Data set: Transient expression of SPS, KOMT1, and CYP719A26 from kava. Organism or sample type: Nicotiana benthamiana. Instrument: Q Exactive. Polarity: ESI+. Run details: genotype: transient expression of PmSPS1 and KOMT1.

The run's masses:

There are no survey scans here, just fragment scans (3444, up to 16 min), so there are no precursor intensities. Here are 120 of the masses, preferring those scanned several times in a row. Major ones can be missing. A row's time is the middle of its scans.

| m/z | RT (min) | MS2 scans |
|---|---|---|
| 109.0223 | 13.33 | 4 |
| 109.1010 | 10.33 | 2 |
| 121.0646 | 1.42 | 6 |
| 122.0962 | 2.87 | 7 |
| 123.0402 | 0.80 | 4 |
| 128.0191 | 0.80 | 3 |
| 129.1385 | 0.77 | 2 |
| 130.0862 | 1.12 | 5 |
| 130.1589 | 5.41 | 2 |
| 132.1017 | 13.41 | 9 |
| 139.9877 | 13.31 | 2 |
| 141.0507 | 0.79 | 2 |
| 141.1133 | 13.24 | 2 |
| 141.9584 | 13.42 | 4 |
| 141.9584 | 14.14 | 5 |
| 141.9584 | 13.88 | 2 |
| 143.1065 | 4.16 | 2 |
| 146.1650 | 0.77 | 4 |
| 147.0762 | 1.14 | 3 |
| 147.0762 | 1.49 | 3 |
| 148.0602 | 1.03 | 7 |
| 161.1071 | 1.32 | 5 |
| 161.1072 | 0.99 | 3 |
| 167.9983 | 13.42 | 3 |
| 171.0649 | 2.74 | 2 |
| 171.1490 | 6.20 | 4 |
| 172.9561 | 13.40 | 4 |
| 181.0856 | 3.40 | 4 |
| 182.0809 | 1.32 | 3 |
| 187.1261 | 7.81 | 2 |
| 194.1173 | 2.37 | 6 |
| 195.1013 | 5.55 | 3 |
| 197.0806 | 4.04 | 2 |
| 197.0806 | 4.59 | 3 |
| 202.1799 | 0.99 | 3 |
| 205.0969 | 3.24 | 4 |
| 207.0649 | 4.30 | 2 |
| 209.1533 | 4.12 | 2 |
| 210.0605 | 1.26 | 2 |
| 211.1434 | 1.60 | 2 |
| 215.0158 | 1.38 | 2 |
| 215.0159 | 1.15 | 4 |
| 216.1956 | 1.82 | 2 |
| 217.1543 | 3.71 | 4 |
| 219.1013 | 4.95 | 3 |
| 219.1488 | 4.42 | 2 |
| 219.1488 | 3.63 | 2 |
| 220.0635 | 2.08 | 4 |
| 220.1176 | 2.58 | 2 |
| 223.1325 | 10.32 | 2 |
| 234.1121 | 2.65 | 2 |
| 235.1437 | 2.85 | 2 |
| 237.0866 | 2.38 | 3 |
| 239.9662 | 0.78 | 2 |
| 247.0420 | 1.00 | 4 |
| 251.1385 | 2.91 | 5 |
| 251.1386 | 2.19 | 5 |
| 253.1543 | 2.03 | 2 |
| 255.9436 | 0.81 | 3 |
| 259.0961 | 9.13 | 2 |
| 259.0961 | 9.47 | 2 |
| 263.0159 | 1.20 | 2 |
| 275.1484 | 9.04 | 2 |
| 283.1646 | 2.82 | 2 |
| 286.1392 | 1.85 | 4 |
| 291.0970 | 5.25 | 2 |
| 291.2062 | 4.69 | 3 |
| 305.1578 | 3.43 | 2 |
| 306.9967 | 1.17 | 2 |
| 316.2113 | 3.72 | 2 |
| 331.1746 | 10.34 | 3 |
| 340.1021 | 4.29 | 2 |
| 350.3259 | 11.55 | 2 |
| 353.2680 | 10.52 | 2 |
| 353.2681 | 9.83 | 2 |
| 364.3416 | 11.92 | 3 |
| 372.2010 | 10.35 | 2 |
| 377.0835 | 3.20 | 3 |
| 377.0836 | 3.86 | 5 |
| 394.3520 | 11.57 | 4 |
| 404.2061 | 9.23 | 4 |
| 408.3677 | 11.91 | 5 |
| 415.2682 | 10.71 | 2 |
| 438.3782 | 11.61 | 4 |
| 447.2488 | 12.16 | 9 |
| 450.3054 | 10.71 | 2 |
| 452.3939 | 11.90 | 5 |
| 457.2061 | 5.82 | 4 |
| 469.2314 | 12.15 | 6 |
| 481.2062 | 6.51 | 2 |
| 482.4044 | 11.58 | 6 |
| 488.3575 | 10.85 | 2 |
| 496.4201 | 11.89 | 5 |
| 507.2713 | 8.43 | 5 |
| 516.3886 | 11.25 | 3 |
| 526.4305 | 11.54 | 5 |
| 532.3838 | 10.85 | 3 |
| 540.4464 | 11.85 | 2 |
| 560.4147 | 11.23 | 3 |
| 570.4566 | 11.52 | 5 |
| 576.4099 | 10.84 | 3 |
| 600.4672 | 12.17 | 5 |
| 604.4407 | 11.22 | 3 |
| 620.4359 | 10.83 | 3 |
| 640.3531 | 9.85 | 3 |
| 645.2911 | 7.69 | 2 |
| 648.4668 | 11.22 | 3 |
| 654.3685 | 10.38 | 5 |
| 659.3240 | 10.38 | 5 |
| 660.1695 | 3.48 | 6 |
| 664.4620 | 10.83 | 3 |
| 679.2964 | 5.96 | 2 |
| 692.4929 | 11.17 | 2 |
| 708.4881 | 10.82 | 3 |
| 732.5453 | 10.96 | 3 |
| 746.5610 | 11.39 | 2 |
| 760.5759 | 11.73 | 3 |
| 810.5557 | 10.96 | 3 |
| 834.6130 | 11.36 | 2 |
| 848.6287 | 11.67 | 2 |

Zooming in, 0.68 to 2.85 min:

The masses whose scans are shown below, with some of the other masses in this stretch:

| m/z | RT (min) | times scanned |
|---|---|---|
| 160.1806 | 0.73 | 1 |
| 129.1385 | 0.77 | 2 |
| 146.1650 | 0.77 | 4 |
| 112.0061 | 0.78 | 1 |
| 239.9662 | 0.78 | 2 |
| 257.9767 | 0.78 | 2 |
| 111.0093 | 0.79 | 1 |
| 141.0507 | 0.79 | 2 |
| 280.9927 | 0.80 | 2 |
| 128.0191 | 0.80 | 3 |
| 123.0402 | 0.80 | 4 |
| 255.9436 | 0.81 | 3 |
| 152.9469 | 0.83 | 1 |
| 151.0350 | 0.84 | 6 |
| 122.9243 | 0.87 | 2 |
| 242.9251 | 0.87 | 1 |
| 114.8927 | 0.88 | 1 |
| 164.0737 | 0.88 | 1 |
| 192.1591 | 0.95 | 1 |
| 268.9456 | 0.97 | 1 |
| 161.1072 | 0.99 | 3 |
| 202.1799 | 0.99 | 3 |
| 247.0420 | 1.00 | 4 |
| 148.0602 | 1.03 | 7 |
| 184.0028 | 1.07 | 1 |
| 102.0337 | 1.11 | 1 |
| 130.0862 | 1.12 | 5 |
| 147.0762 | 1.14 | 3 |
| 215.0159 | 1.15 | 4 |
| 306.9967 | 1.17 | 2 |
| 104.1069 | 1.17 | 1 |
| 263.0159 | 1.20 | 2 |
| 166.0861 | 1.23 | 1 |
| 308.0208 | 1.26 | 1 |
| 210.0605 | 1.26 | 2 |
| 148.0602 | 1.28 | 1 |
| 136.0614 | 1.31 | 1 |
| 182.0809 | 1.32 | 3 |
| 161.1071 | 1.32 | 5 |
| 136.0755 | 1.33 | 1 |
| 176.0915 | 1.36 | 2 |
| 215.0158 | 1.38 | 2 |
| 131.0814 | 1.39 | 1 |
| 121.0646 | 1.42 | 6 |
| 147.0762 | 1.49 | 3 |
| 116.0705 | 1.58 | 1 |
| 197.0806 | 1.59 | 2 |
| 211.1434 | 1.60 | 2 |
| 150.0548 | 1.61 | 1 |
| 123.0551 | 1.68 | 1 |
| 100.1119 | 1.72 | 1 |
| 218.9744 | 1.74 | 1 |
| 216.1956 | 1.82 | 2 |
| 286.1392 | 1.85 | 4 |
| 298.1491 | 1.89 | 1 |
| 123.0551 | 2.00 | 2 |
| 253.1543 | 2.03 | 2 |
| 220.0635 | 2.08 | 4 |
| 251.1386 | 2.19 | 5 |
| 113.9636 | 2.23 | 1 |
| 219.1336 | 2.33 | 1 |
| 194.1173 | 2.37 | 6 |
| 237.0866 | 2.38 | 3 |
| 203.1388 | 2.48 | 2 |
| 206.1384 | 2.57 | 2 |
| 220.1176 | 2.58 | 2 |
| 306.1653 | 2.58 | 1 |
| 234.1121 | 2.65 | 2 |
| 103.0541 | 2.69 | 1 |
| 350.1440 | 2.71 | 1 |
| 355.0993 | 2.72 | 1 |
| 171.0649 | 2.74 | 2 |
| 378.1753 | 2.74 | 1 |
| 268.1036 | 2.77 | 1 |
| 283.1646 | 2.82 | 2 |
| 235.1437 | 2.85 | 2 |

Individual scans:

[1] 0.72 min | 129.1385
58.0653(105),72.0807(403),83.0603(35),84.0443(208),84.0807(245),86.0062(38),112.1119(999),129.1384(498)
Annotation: Ion formula C7H17N2+; adduct and structure open.
Fragment ions: 129.1384 C7H17N2+ (precursor) | 112.1119 C7H14N+ | 84.0807 C5H10N+ | 72.0807 C4H10N+ | 58.0653 C3H8N+

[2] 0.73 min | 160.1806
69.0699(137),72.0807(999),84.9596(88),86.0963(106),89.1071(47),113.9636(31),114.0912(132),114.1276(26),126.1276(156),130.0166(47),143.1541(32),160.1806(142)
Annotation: Ion formula C8H22N3+; adduct and structure open.
Fragment ions: 160.1806 C8H22N3+ (precursor) | 89.1071 C4H13N2+ | 86.0963 C5H12N+ | 72.0807 C4H10N+ | 69.0699 C5H9+

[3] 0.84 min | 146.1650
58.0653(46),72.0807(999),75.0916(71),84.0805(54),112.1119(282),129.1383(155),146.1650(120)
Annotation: Putatively spermidine (C7H19N3, [M+H]+): NCCCCNCCCN Regioisomers cannot be ruled out by MS2.
Fragment ions: 146.1650 C7H20N3+ (precursor) | 129.1383 C7H17N2+ | 75.0916 C3H11N2+ | 72.0807 C4H10N+ | 58.0653 C3H8N+

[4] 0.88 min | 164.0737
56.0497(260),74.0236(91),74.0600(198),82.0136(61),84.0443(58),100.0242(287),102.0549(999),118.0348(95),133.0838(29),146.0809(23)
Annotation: Level 2: S-methylmethionine | C6H14NO2S | [M]+ | C[S+](C)CCC(N)C(=O)O.
Fragment ions: 102.0549 C4H8NO2+ | 84.0443 C4H6NO+ | 74.0600 C3H8NO+ | 74.0236 C2H4NO2+ | 56.0497 C3H6N+

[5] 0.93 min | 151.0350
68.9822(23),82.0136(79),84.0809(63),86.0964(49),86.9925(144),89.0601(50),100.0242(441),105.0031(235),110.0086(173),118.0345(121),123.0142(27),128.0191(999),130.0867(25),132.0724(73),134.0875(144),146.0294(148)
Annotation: Likely magnesium adduct ion: MgC5H7N2O2+.

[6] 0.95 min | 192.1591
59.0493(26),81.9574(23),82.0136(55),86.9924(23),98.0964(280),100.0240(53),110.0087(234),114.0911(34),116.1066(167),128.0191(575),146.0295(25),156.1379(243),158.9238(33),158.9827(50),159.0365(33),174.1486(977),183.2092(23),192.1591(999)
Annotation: Best structure, with high confidence: Triisopropanolamine, CC(O)CN(CC(C)O)CC(C)O (C9H21NO3, [M+H]+).
Possible structures for C9H21NO3 [M+H]+ (probability): 0.91 Triisopropanolamine, CC(O)CN(CC(C)O)CC(C)O | 0.09 other
Fragment ions: 192.1591 C9H22NO3+ (precursor) | 174.1486 C9H20NO2+ | 156.1379 C9H18NO+ | 116.1066 C6H14NO+ | 98.0964 C6H12N+

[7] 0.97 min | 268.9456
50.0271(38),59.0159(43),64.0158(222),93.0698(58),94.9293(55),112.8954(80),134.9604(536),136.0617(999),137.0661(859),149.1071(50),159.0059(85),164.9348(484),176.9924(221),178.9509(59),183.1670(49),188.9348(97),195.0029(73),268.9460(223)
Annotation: No annotation.

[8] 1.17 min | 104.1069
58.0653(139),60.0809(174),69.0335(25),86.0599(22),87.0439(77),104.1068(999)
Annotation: Likely Choline, C[N+](C)(C)CCO (C5H14NO, [M]+).
Possible structures for C5H14NO [M]+ (probability): 0.89 Choline, C[N+](C)(C)CCO | 0.11 other
Fragment ions: 104.1068 C5H14NO+ (precursor) | 60.0809 C3H10N+ protonated trimethylamine | 58.0653 C3H8N+ dimethyliminium

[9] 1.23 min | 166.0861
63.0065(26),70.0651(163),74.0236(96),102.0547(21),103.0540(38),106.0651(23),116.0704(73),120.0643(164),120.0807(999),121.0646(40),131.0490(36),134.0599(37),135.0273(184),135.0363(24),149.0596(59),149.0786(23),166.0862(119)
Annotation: Ion formula C9H12NO2+; adduct and structure open.
Fragment ions: 166.0862 C9H12NO2+ (precursor) | 149.0596 C9H9O2+ | 120.0807 C8H10N+ | 116.0704 C5H10NO2+ | 74.0236 C2H4NO2+ | 70.0651 C4H8N+

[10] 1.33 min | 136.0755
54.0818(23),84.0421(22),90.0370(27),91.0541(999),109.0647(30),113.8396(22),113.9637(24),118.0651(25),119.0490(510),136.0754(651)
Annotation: Ion formula C8H10NO+; adduct and structure open. May be an in-source fragment.
Fragment ions: 136.0754 C8H10NO+ (precursor) | 119.0490 C8H7O+ | 91.0541 C7H7+

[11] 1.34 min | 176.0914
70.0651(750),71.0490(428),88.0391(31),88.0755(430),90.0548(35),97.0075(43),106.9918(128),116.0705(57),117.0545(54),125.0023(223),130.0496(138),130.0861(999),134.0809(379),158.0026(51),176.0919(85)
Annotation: Likely formula C7H13NO4 ([M+H]+, ion C7H14NO4+).
Possible structures for C7H13NO4 [M+H]+ (probability): 0.11 5-acetamido-2-hydroxypentanoic acid, CC(=O)NCCCC(O)C(=O)O | 0.07 2-acetamido-5-hydroxypentanoic acid, CC(=O)NC(CCCO)C(=O)O (in silico) | 0.82 other
Fragment ions: 176.0919 C7H14NO4+ (precursor) | 134.0809 C5H12NO3+ | 130.0861 C6H12NO2+ | 130.0496 C5H8NO3+ | 117.0545 C5H9O3+ | 116.0705 C5H10NO2+ | 88.0755 C4H10NO+ | 71.0490 C4H7O+ | 70.0651 C4H8N+

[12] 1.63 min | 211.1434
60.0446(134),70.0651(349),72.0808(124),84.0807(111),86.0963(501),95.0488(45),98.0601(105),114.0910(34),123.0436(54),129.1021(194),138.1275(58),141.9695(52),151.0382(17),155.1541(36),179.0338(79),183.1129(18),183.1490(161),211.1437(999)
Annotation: Likely formula C11H18N2O2 ([M+H]+, ion C11H19N2O2+).
Possible structures for C11H18N2O2 [M+H]+ (probability): 0.48 Cyclo(proline-leucine), CC(C)CC1NC(=O)C2CCCN2C1=O | 0.52 other
Fragment ions: 211.1437 C11H19N2O2+ (precursor) | 183.1490 C10H19N2O+ | 155.1541 C9H19N2+ | 138.1275 C9H16N+ | 129.1021 C6H13N2O+ | 123.0436 C7H7O2+ | 114.0910 C6H12NO+ | 98.0601 C5H8NO+ | 95.0488 C6H7O+ | 86.0963 C5H12N+ | 84.0807 C5H10N+ | 72.0808 C4H10N+ | 70.0651 C4H8N+ | 60.0446 C2H6NO+

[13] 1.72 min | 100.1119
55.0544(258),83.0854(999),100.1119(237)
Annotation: Ion formula C6H14N+; adduct and structure open.
Fragment ions: 100.1119 C6H14N+ (precursor) | 83.0854 C6H11+ | 55.0544 C4H7+

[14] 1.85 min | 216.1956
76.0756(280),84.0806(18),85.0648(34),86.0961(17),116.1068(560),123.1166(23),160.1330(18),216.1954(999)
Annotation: Level 3: related to the [M+H]+ ion of 4-Hydroxy-1-(2-hydroxyethyl)-2,2,6,6-tetramethylpiperidine, CC1(C)CC(O)CC(C)(C)N1CCO, with +CH2 (+14.0157 Da). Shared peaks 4, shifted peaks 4. So [M+H]+ of C12H25NO2. The formula is firmer than the structure.
Fragment ions: 216.1954 C12H26NO2+ (precursor) | 123.1166 C9H15+ | 116.1068 C6H14NO+ | 85.0648 C5H9O+ | 84.0806 C5H10N+ | 76.0756 C3H10NO+

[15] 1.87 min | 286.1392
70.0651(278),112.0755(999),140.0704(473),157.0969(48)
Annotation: Likely formula C12H19N3O5 ([M+H]+, ion C12H20N3O5+).
Possible structures for C12H19N3O5 [M+H]+ (probability): 0.15 CC(=O)N1CCCC1C(=O)NC(CCC(N)=O)C(=O)O (in silico) | 0.85 other
Fragment ions: 157.0969 C7H13N2O2+ | 140.0704 C7H10NO2+ | 112.0755 C6H10NO+ | 70.0651 C4H8N+

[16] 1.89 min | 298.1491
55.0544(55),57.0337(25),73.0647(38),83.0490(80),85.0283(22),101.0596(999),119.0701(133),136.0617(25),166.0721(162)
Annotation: Likely formula C11H20O8 ([M+NH4]+, ion C11H24NO8+).
Fragment ions: 119.0701 C5H11O3+ | 101.0596 C5H9O2+ | 83.0490 C5H7O+ | 55.0544 C4H7+

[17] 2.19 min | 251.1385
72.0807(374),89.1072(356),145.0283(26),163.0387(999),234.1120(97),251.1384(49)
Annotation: Level 3: C13H18N2O3 | [M+H]+ | Caffeoyl putrescin or isomer | NCCCCNC(=O)C=Cc1ccc(O)c(O)c1.
Fragment ions: 251.1384 C13H19N2O3+ (precursor) | 234.1120 C13H16NO3+ | 163.0387 C9H7O3+ | 89.1072 C4H13N2+ | 72.0807 C4H10N+

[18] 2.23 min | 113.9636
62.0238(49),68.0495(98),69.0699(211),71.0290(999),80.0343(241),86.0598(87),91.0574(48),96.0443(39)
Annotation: Unknown.

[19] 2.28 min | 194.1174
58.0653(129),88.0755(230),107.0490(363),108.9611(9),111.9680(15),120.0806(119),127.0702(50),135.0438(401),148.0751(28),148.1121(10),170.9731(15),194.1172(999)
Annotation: Ion formula C11H16NO2+; adduct and structure open.
Fragment ions: 194.1172 C11H16NO2+ (precursor) | 148.0751 C9H10NO+ | 135.0438 C8H7O2+ | 120.0806 C8H10N+ | 107.0490 C7H7O+ | 88.0755 C4H10NO+ | 58.0653 C3H8N+

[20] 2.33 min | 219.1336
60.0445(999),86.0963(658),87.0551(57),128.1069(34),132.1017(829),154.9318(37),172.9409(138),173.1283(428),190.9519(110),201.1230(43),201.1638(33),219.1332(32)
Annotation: C9H18N2O4, seen as [M+H]+. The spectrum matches Serylleucine, CC(C)CC(NC(=O)C(N)CO)C(=O)O (MSI level 2). Regioisomers cannot be ruled out by MS2.
Fragment ions: 219.1332 C9H19N2O4+ (precursor) | 201.1230 C9H17N2O3+ | 173.1283 C8H17N2O2+ | 132.1017 C6H14NO2+ | 128.1069 C7H14NO+ | 87.0551 C3H7N2O+ | 86.0963 C5H12N+ | 60.0445 C2H6NO+

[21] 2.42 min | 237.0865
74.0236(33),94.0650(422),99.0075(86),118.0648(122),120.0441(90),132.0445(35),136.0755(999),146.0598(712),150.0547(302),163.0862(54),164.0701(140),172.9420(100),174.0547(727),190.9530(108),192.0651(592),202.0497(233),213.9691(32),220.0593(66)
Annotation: C11H12N2O4, seen as [M+H]+. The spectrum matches Formylkynurenine, NC(CC(=O)c1ccccc1NC=O)C(=O)O (MSI level 2). Regioisomers cannot be ruled out by MS2.
Fragment ions: 220.0593 C11H10NO4+ | 202.0497 C11H8NO3+ | 192.0651 C10H10NO3+ | 174.0547 C10H8NO2+ | 164.0701 C9H10NO2+ | 163.0862 C9H11N2O+ | 150.0547 C8H8NO2+ | 146.0598 C9H8NO+ | 136.0755 C8H10NO+ | 132.0445 C8H6NO+ | 120.0441 C7H6NO+ | 118.0648 C8H8N+ | 99.0075 C4H3O3+ | 94.0650 C6H8N+ | 74.0236 C2H4NO2+

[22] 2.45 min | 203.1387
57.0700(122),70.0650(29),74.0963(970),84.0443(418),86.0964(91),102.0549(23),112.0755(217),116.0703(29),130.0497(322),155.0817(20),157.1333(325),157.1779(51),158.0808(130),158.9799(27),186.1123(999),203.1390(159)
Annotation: Likely formula C9H18N2O3 ([M+H]+, ion C9H19N2O3+).
Possible structures for C9H18N2O3 [M+H]+ (probability): 0.05 2-amino-5-(butylamino)-5-oxopentanoic acid, CCCCNC(=O)CCC(N)C(=O)O | 0.05 2-amino-5-(2-methylpropylamino)-5-oxopentanoic acid, CC(C)CNC(=O)CCC(N)C(=O)O (in silico) | 0.90 other
Fragment ions: 203.1390 C9H19N2O3+ (precursor) | 186.1123 C9H16NO3+ | 158.0808 C7H12NO3+ | 157.1333 C8H17N2O+ | 130.0497 C5H8NO3+ | 112.0755 C6H10NO+ | 86.0964 C5H12N+ | 84.0443 C4H6NO+ | 74.0963 C4H12N+ | 57.0700 C4H9+

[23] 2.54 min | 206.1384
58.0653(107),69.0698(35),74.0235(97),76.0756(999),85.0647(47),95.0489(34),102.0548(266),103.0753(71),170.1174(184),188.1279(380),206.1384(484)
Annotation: [M+H]+ of Dexpanthenol (C9H19NO4); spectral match. CC(C)(CO)C(O)C(=O)NCCCO Stereochemistry is not determined.
Fragment ions: 206.1384 C9H20NO4+ (precursor) | 188.1279 C9H18NO3+ | 170.1174 C9H16NO2+ | 103.0753 C5H11O2+ | 102.0548 C4H8NO2+ | 95.0489 C6H7O+ | 85.0647 C5H9O+ | 76.0756 C3H10NO+ | 74.0235 C2H4NO2+ | 69.0698 C5H9+ | 58.0653 C3H8N+

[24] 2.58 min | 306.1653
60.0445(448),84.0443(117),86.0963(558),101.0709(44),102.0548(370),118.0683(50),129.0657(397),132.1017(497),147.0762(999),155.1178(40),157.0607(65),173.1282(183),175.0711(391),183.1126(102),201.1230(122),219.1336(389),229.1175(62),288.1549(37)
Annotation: Likely formula C12H23N3O6 ([M+H]+, ion C12H24N3O6+).
Possible structures for C12H23N3O6 [M+H]+ (probability): 0.49 Ser-Ser-Leu, CC(C)CC(NC(=O)C(CO)NC(=O)C(N)CO)C(=O)O | 0.10 Ser-Ser-Ile, CCC(C)C(NC(=O)C(CO)NC(=O)C(N)CO)C(=O)O | 0.41 other
Fragment ions: 229.1175 C10H17N2O4+ | 219.1336 C9H19N2O4+ | 201.1230 C9H17N2O3+ | 183.1126 C9H15N2O2+ | 175.0711 C6H11N2O4+ | 173.1282 C8H17N2O2+ | 157.0607 C6H9N2O3+ | 155.1178 C8H15N2O+ | 147.0762 C5H11N2O3+ | 132.1017 C6H14NO2+ | 129.0657 C5H9N2O2+ | 102.0548 C4H8NO2+ | 101.0709 C4H9N2O+ | 86.0963 C5H12N+ | 84.0443 C4H6NO+ | 60.0445 C2H6NO+

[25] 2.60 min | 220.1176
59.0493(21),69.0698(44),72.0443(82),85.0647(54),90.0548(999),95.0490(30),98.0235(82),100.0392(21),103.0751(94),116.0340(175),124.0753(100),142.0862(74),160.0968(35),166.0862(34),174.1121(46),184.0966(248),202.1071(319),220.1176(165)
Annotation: Level 2: pantothenic acid | C9H17NO5 | [M+H]+ | C(=O)(O)CCNC(=O)C(O)C(C)(C)CO.
Fragment ions: 220.1176 C9H18NO5+ (precursor) | 202.1071 C9H16NO4+ | 184.0966 C9H14NO3+ | 174.1121 C8H16NO3+ | 166.0862 C9H12NO2+ | 160.0968 C7H14NO3+ | 142.0862 C7H12NO2+ | 124.0753 C7H10NO+ | 116.0340 C4H6NO3+ | 103.0751 C5H11O2+ | 100.0392 C4H6NO2+ | 98.0235 C4H4NO2+ | 95.0490 C6H7O+ | 90.0548 C3H8NO2+ | 85.0647 C5H9O+ | 72.0443 C3H6NO+ | 69.0698 C5H9+ | 59.0493 C3H7O+

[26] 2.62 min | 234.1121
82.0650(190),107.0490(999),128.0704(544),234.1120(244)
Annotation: Ion formula C13H16NO3+; adduct and structure open.
Fragment ions: 234.1120 C13H16NO3+ (precursor) | 128.0704 C6H10NO2+ | 107.0490 C7H7O+ | 82.0650 C5H8N+

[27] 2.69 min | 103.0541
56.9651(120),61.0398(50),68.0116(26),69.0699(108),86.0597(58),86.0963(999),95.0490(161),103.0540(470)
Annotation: Unassigned.

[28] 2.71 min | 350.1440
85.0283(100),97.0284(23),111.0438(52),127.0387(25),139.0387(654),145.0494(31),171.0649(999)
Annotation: Likely formula C14H20O9 ([M+NH4]+, ion C14H24NO9+).
Possible structures for C14H20O9 [M+NH4]+ (probability): 0.23 Koaburaside, COc1cc(OC2OC(CO)C(O)C(O)C2O)cc(OC)c1O | 0.10 Leonuriside A, COc1cc(O)cc(OC)c1OC1OC(CO)C(O)C(O)C1O | 0.05 COc1ccc(O)c(OC2OC(CO)C(O)C(O)C2O)c1OC | 0.62 other
Fragment ions: 171.0649 C8H11O4+ | 139.0387 C7H7O3+ | 111.0438 C6H7O2+ | 85.0283 C4H5O2+

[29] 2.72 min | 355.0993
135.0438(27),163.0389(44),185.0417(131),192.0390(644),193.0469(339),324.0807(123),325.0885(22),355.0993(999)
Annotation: Appears at about the same time as scan 28, and together they fit one molecule, C14H20O9, as [M+NH4]+ there and [M+Na]+ here. Tentatively Leonuriside A, COc1cc(O)cc(OC)c1OC1OC(CO)C(O)C(O)C1O or a related isomer (C14H20O9, [M+Na]+).
Possible structures for C14H20O9 [M+Na]+ (probability): 0.32 Leonuriside A, COc1cc(O)cc(OC)c1OC1OC(CO)C(O)C(O)C1O | 0.16 Koaburaside, COc1cc(OC2OC(CO)C(O)C(O)C2O)cc(OC)c1O | 0.52 other
Fragment ions: 355.0993 C14H20NaO9+ (precursor) | 324.0807 C13H17NaO8+• | 193.0469 C8H10NaO4+ | 192.0390 C8H9NaO4+• | 185.0417 C6H10NaO5+ | 163.0389 C9H7O3+ | 135.0438 C8H7O2+

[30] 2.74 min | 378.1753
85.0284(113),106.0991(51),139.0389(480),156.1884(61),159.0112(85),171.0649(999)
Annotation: Best ion formula, uncertain: C16H28NO9+.
Fragment ions: 171.0649 C8H11O4+ | 139.0389 C7H7O3+ | 85.0284 C4H5O2+

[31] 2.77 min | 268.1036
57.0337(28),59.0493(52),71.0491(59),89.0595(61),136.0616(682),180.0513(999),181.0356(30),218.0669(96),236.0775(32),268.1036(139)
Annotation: Likely formula C10H13N5O4 ([M+H]+, ion C10H14N5O4+).
Fragment ions: 268.1036 C10H14N5O4+ (precursor) | 218.0669 C9H8N5O2+ | 180.0513 C6H6N5O2+ | 136.0616 C5H6N5+ | 89.0595 C4H9O2+ | 71.0491 C4H7O+ | 59.0493 C3H7O+

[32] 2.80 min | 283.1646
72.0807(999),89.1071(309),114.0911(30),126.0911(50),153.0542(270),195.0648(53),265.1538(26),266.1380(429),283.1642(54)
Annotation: Likely formula C14H22N2O4 ([M+H]+, ion C14H23N2O4+). Class: Phenols.
Fragment ions: 283.1642 C14H23N2O4+ (precursor) | 266.1380 C14H20NO4+ | 195.0648 C10H11O4+ | 153.0542 C8H9O3+ | 126.0911 C7H12NO+ | 89.1071 C4H13N2+ | 72.0807 C4H10N+

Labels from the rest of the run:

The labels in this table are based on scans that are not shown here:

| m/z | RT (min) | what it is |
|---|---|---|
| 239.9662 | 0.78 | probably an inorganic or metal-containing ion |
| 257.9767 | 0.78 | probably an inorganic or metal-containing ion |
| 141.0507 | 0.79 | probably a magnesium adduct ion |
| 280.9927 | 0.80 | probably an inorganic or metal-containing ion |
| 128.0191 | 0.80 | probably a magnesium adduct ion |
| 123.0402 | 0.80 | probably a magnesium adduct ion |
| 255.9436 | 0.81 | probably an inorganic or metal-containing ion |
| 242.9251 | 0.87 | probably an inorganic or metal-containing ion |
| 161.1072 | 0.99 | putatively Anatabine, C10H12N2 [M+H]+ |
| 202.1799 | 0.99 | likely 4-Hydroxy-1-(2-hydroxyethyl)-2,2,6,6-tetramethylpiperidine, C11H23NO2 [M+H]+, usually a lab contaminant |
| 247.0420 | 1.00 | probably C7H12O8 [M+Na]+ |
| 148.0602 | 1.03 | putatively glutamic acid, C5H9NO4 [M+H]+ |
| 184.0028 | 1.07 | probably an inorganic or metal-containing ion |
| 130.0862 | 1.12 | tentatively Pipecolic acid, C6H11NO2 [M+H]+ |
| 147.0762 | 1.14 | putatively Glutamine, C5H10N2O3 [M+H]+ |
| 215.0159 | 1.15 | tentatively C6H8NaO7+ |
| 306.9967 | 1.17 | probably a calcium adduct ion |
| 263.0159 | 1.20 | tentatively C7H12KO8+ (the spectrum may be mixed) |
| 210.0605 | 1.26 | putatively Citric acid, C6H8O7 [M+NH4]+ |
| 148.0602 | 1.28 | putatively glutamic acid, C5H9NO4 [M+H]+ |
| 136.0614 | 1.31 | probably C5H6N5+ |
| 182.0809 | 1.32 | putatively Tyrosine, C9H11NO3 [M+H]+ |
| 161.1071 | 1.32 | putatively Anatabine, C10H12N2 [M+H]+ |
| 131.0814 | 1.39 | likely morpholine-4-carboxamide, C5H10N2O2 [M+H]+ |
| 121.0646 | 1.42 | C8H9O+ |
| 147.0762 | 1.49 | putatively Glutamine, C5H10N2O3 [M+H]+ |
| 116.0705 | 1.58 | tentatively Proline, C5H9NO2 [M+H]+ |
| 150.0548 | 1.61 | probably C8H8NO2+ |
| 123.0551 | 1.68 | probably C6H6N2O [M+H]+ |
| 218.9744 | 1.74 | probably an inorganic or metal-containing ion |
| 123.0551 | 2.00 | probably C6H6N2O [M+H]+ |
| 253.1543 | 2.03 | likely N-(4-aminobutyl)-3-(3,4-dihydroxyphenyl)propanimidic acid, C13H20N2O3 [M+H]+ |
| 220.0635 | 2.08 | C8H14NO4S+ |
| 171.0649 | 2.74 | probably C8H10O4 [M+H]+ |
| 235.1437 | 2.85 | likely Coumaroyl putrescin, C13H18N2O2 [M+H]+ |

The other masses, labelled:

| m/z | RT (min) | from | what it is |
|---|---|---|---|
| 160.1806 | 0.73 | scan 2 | C8H22N3+ |
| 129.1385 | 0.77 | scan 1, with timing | probably [M+H-NH3]+ of the molecule that gives 146.1650 (putatively spermidine) |
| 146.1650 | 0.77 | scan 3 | putatively spermidine, C7H19N3 [M+H]+ |
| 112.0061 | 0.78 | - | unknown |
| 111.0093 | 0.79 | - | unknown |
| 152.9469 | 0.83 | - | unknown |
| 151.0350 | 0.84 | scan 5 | probably a magnesium adduct ion |
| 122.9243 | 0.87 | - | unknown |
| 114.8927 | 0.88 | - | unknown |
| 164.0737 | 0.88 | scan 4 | putatively S-methylmethionine, C6H14NO2S [M]+ |
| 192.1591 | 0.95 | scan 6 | Triisopropanolamine, C9H21NO3 [M+H]+, usually a lab contaminant |
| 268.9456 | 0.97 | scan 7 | unknown |
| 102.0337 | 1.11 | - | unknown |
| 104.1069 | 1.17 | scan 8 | likely Choline, C5H14NO [M]+ |
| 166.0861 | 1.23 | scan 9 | C9H12NO2+ |
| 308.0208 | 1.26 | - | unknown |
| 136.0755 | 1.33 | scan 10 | C8H10NO+ |
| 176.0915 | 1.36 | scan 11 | probably C7H13NO4 [M+H]+ |
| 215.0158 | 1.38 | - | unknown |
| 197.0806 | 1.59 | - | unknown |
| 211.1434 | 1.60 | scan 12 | probably C11H18N2O2 [M+H]+ |
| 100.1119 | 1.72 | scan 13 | C6H14N+ |
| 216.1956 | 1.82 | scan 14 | probably C12H25NO2 [M+H]+ |
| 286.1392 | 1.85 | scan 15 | probably C12H19N3O5 [M+H]+ |
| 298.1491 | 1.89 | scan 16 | probably C11H20O8 [M+NH4]+ |
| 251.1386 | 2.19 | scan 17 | tentatively Caffeoyl putrescin or an isomer, C13H18N2O3 [M+H]+ |
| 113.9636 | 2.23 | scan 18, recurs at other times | unknown (perhaps background, or a peak's tail) |
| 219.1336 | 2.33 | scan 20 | putatively Serylleucine or an isomer, C9H18N2O4 [M+H]+ |
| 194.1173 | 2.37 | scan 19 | C11H16NO2+ |
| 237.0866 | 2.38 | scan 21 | putatively Formylkynurenine, C11H12N2O4 [M+H]+ |
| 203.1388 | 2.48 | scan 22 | probably C9H18N2O3 [M+H]+ |
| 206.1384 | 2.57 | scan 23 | putatively Dexpanthenol, C9H19NO4 [M+H]+ |
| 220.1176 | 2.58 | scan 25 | putatively pantothenic acid, C9H17NO5 [M+H]+ |
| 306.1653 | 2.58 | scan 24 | probably C12H23N3O6 [M+H]+ |
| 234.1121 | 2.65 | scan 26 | C13H16NO3+ |
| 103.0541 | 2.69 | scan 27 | unknown |
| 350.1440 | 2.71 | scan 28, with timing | probably [M+NH4]+ of the molecule that gives 355.0993 (tentatively Leonuriside A or an isomer) |
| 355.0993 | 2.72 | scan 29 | tentatively Leonuriside A or an isomer, C14H20O9 [M+Na]+ |
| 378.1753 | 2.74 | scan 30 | tentatively C16H28NO9+ |
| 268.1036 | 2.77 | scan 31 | probably C10H13N5O4 [M+H]+ |
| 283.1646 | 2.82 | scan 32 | probably C14H22N2O4 [M+H]+ |

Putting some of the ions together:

- At 0.77 min, 2 masses probably come from one molecule, putatively spermidine (C7H19N3): 146.1650 [M+H]+ and 129.1385 [M+H-NH3]+.
- At 2.72 min, 2 masses probably come from one molecule, tentatively Leonuriside A or an isomer (C14H20O9): 355.0993 [M+Na]+ and 350.1440 [M+NH4]+.